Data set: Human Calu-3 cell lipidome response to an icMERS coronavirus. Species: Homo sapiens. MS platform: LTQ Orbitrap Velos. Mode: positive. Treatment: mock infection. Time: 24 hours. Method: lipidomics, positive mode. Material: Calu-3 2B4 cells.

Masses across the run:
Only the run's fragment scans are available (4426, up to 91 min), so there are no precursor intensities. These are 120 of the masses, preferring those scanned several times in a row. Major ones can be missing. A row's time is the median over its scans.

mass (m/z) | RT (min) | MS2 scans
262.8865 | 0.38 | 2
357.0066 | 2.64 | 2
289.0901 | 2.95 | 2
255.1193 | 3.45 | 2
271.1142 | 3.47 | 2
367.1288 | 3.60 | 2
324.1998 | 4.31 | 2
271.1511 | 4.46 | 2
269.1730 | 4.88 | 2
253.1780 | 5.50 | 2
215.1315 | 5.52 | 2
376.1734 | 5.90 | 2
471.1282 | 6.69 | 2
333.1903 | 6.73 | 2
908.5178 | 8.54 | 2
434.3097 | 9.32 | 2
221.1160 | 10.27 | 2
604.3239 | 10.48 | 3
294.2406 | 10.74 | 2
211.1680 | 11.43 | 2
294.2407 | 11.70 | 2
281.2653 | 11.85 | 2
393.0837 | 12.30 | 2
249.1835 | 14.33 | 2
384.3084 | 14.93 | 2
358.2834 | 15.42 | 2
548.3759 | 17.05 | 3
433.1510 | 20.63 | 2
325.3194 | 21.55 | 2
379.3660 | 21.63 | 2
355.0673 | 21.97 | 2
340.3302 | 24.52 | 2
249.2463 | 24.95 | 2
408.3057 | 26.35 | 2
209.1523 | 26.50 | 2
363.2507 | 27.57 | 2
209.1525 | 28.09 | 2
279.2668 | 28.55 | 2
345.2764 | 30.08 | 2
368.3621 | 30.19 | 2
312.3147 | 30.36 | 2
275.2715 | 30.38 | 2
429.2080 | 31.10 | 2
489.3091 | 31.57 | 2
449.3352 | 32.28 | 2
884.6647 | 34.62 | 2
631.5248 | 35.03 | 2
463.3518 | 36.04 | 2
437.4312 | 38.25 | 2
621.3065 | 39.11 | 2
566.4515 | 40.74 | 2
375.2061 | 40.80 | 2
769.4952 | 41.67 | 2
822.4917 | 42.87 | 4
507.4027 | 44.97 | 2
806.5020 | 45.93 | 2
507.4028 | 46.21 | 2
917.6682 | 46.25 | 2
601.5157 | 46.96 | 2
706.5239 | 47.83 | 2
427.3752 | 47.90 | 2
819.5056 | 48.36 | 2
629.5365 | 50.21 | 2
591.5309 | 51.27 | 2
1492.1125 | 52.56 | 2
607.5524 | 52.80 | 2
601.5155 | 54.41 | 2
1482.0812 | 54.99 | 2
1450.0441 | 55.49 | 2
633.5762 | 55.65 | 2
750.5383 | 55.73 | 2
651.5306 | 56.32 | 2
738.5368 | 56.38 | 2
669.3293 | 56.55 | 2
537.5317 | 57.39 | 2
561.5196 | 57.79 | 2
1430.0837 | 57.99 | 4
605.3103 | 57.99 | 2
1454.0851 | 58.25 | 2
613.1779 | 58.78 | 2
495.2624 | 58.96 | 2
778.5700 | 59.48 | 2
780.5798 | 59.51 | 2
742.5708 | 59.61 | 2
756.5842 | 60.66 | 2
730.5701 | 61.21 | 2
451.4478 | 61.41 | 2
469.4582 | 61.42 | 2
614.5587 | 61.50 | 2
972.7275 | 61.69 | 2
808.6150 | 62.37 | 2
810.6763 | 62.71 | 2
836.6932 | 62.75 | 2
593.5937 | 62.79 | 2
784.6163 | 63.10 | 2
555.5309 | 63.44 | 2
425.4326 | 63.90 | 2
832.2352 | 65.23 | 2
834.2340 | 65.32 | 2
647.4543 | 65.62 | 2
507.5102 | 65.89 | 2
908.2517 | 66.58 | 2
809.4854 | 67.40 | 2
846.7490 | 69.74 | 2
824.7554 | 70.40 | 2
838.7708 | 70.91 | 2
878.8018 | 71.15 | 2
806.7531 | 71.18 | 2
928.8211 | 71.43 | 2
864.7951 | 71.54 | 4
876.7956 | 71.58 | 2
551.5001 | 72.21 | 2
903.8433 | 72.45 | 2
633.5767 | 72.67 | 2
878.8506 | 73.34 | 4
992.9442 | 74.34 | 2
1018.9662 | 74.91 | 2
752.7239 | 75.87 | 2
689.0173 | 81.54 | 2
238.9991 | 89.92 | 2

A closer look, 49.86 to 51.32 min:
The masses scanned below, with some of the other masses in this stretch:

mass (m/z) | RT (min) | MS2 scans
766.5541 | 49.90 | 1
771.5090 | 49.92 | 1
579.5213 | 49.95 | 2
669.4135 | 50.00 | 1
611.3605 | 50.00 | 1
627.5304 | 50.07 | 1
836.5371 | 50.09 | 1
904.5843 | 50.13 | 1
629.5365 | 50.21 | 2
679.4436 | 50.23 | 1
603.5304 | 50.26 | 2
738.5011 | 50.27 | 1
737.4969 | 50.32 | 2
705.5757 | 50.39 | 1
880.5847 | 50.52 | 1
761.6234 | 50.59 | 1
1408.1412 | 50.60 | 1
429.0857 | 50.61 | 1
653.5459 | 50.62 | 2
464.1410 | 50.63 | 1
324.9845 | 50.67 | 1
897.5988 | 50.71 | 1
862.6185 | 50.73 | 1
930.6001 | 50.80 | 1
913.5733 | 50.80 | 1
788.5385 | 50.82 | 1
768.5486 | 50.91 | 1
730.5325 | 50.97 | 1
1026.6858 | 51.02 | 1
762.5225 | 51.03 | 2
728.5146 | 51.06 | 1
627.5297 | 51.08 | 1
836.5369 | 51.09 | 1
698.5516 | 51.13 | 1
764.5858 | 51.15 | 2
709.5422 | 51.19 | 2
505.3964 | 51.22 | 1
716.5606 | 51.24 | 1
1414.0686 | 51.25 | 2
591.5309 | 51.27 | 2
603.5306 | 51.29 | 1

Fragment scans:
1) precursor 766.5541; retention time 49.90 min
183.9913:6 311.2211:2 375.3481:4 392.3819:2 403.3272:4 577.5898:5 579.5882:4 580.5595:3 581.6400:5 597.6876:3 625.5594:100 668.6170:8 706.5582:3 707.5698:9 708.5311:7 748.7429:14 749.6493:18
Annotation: Tentative composition C40H81NO10P+.
Fragment ions: 577.5898 C39H77O2+

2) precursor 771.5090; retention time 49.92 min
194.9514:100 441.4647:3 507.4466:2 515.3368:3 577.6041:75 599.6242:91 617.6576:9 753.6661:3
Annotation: Tentative composition C40H77NaO10P+. Another ion of the same compound would help confirm this. Some main peaks are unassigned, so the spectrum may be mixed.

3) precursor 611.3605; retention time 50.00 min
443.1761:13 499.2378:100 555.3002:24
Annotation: Tentative composition C40H52O3P+. Likely class: Benzene and substituted derivatives.
Ranked candidates for C40H51O3P [M+H]+: 10% CC(C)(C)c1ccc(OP(Oc2ccc(-c3ccccc3)cc2)Oc2ccc(C(C)(C)C)cc2C(C)(C)C)c(C(C)(C)C)c1 (in silico); 90% not listed
Fragment ions: 555.3002 C36H44O3P+ (C4H8 lost); 499.2378 C32H36O3P+; 443.1761 C28H28O3P+

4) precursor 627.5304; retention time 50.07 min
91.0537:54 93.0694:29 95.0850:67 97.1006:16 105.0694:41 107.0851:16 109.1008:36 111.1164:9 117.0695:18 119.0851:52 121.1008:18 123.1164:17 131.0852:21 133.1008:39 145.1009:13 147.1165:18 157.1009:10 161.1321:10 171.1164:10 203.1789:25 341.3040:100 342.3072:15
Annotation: Tentative composition C41H71O4+.
Fragment ions: 341.3040 C21H41O3+; 203.1789 C15H23+; 171.1164 C13H15+; 161.1321 C12H17+; 157.1009 C12H13+; 147.1165 C11H15+; 145.1009 C11H13+; 133.1008 C10H13+; 131.0852 C10H11+; 123.1164 C9H15+; 121.1008 C9H13+; 119.0851 C9H11+; 117.0695 C9H9+; 111.1164 C8H15+; 109.1008 C8H13+; 107.0851 C8H11+; 105.0694 C8H9+; 97.1006 C7H13+; 95.0850 C7H11+; 93.0694 C7H9+; 91.0537 C7H7+

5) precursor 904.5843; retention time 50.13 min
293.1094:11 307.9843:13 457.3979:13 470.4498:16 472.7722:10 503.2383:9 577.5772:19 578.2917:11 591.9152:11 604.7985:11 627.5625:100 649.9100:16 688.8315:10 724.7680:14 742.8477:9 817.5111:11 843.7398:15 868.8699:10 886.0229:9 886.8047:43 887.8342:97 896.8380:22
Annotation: A weak lead: PI 38:4, C47H83O13P, [M+NH4]+.

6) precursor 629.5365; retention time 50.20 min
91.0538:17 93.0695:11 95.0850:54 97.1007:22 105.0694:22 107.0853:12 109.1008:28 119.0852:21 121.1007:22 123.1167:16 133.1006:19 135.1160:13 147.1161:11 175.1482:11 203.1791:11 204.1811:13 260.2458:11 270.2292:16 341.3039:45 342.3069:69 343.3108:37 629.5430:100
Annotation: Low-mass fragments fit 147.1161 C11H15+, 135.1160 C10H15+, 133.1006 C10H13+, 123.1167 C9H15+, 121.1007 C9H13+, 119.0852 C9H11+, 109.1008 C8H13+, 107.0853 C8H11+, 105.0694 C8H9+, 97.1007 C7H13+, 95.0850 C7H11+, 93.0695 C7H9+, 91.0538 C7H7+. Possible markers: 91.0538 (benzyl or tropylium).

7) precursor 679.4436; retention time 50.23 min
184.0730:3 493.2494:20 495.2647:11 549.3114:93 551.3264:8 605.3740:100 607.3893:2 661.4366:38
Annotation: Precursor loses H2O to 661.4366. Candidate ion formulas, none certain: C42H64O5P+ 0.44; C32H63N4O11+ 0.15.

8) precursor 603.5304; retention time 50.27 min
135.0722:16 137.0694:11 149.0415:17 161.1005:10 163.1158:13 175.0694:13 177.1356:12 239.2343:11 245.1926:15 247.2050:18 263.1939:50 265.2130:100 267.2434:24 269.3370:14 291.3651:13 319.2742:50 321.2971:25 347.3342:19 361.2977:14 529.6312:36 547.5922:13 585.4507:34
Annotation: Tentative composition C39H71O4+.

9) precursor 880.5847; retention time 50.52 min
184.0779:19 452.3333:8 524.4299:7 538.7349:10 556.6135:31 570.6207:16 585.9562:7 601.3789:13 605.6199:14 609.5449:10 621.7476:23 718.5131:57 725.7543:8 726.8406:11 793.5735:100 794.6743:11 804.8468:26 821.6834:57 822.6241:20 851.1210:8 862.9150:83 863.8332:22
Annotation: Tentative composition C45H87NO13P+. A better scan would help confirm this.

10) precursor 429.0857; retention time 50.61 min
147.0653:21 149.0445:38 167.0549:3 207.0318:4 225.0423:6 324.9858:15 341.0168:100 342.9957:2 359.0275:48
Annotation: Likely siloxane background ion.

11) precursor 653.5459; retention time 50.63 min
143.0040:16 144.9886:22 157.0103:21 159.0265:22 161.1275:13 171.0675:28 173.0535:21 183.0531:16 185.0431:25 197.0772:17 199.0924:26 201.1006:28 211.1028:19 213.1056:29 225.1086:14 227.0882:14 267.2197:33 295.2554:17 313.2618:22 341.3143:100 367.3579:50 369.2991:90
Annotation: Composition C43H73O4+; not identified further. A better scan would help confirm this. Some main peaks are unassigned, so the spectrum may be mixed.

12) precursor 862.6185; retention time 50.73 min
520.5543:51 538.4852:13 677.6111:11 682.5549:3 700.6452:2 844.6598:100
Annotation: Composition C46H88NO13+; not identified further. A better scan would help confirm this. Some main peaks are unassigned, so the spectrum may be mixed.

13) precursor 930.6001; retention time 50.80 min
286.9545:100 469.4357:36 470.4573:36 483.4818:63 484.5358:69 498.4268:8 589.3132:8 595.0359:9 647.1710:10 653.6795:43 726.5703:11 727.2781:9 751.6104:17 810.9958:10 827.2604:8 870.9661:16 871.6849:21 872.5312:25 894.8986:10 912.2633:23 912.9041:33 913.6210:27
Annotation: Tentative composition C49H89NO13P+.

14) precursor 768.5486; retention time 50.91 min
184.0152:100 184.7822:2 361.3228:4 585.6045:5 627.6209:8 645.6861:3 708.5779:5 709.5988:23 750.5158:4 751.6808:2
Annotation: C43H79NO8P+; most likely C43H78NO8P as [M+H]+. No structure assigned. Likely class: Glycerophospholipids.
Fragment ions: 184.0152 C7H7NO3P+

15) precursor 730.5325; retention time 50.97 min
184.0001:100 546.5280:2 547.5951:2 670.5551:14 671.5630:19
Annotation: Tentative composition C40H77NO8P+. A better scan would help confirm this.
Fragment ions: 184.0001 C3H7NO6P+

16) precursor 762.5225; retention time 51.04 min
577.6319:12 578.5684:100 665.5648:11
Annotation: Tentative composition C40H77NO10P+.

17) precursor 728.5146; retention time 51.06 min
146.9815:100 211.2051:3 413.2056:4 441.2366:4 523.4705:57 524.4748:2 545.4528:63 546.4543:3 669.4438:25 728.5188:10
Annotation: C38H76NNaO8P+; most likely C38H76NO8P as [M+Na]+. No structure assigned. Likely class: Glycerophospholipids.
Fragment ions: 728.5188 precursor; 669.4438 C35H67NaO8P+ (C3H9N lost); 441.2366 C21H39NaO6P+; 146.9815 C2H5NaO4P+

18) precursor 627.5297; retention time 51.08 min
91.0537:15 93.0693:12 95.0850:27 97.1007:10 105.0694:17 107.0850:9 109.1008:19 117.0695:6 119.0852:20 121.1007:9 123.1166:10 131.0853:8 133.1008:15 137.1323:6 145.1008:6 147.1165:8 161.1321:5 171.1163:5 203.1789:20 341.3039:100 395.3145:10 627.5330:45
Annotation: Tentative composition C41H71O4+.
Fragment ions: 627.5330 precursor; 395.3145 C24H43O4+; 341.3039 C21H41O3+; 203.1789 C15H23+; 171.1163 C13H15+; 161.1321 C12H17+; 147.1165 C11H15+; 145.1008 C11H13+; 137.1323 C10H17+; 133.1008 C10H13+; 131.0853 C10H11+; 123.1166 C9H15+; 121.1007 C9H13+; 119.0852 C9H11+; 117.0695 C9H9+; 109.1008 C8H13+; 107.0850 C8H11+; 105.0694 C8H9+; 97.1007 C7H13+; 95.0850 C7H11+; 93.0693 C7H9+; 91.0537 C7H7+

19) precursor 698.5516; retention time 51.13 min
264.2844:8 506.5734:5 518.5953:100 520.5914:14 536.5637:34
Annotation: Likely inorganic or metal-containing ion.

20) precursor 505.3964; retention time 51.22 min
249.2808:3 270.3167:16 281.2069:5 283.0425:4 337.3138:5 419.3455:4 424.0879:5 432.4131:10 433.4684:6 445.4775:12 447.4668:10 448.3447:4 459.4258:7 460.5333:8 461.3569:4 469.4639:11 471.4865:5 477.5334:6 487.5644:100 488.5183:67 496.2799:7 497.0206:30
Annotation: Composition C30H53N2O4+; not identified further. A better scan would help confirm this. Some main peaks are unassigned, so the spectrum may be mixed.

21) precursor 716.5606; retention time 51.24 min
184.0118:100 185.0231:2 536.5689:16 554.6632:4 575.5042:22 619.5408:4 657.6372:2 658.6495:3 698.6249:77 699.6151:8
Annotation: Tentative composition C40H78NO9+. A better scan would help confirm this. Some main peaks are unassigned, so the spectrum may be mixed.

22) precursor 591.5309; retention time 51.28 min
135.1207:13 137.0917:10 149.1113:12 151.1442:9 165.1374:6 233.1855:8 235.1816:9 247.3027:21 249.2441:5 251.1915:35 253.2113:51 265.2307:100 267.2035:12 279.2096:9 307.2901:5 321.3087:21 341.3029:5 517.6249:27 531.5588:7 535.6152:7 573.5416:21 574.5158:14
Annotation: Tentative composition C38H71O4+.

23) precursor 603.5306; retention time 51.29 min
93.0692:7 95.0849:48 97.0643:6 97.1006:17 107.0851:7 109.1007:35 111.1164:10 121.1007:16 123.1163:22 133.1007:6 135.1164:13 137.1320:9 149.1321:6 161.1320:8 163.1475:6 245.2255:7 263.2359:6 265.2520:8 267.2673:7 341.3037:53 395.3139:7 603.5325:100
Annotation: C39H71O4+; most likely C39H72O5 as [M+H-H2O]+. No structure assigned. Likely class: Glycerolipids.
Fragment ions: 603.5325 precursor; 395.3139 C24H43O4+; 341.3037 C21H41O3+; 267.2673 C18H35O+; 265.2520 C18H33O+; 263.2359 C18H31O+; 245.2255 C18H29+; 163.1475 C12H19+; 161.1320 C12H17+; 149.1321 C11H17+; 137.1320 C10H17+; 135.1164 C10H15+; 133.1007 C10H13+; 123.1163 C9H15+; 121.1007 C9H13+; 111.1164 C8H15+; 109.1007 C8H13+; 107.0851 C8H11+; 97.1006 C7H13+; 97.0643 C6H9O+; 95.0849 C7H11+; 93.0692 C7H9+

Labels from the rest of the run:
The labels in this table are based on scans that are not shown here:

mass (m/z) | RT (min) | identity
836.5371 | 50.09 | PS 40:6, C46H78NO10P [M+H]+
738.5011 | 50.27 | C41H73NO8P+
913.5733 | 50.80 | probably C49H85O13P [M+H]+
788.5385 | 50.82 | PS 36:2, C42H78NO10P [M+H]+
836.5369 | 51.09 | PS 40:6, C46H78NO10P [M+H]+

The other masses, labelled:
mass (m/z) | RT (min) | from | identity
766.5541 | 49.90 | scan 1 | tentatively C40H81NO10P+
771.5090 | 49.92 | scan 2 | tentatively C40H77NaO10P+ (the spectrum may be mixed)
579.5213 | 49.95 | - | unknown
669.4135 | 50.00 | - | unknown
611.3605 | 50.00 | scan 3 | tentatively C40H52O3P+
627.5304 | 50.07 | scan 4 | tentatively C41H71O4+
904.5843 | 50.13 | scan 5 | tentatively PI 38:4, C47H83O13P [M+NH4]+
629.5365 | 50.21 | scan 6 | unknown
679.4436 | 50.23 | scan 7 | unknown
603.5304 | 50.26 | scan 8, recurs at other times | tentatively C39H71O4+ (perhaps background, or a peak's tail)
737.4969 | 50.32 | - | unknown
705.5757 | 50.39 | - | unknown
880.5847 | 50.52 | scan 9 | tentatively C45H87NO13P+
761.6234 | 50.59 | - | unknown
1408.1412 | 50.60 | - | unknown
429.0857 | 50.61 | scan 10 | probably a siloxane background ion
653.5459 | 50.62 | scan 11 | probably C43H73O4+ (the spectrum may be mixed)
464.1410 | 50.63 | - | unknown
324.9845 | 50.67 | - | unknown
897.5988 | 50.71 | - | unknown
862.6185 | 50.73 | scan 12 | probably C46H88NO13+ (the spectrum may be mixed)
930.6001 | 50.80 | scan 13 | tentatively C49H89NO13P+
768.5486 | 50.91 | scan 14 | probably C43H78NO8P [M+H]+
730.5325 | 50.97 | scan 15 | tentatively C40H77NO8P+
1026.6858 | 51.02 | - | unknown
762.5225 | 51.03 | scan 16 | tentatively C40H77NO10P+
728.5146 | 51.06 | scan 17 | probably C38H76NO8P [M+Na]+
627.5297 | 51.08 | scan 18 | tentatively C41H71O4+
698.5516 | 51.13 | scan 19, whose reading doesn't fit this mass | unknown
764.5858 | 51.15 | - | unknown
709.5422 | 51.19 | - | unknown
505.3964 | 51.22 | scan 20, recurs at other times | probably C30H53N2O4+ (the spectrum may be mixed) (perhaps background, or a peak's tail)
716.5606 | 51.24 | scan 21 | tentatively C40H78NO9+ (the spectrum may be mixed)
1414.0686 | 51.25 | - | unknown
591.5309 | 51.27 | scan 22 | tentatively C38H71O4+
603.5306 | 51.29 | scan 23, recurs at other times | probably C39H72O5 [M+H-H2O]+ (perhaps background, or a peak's tail)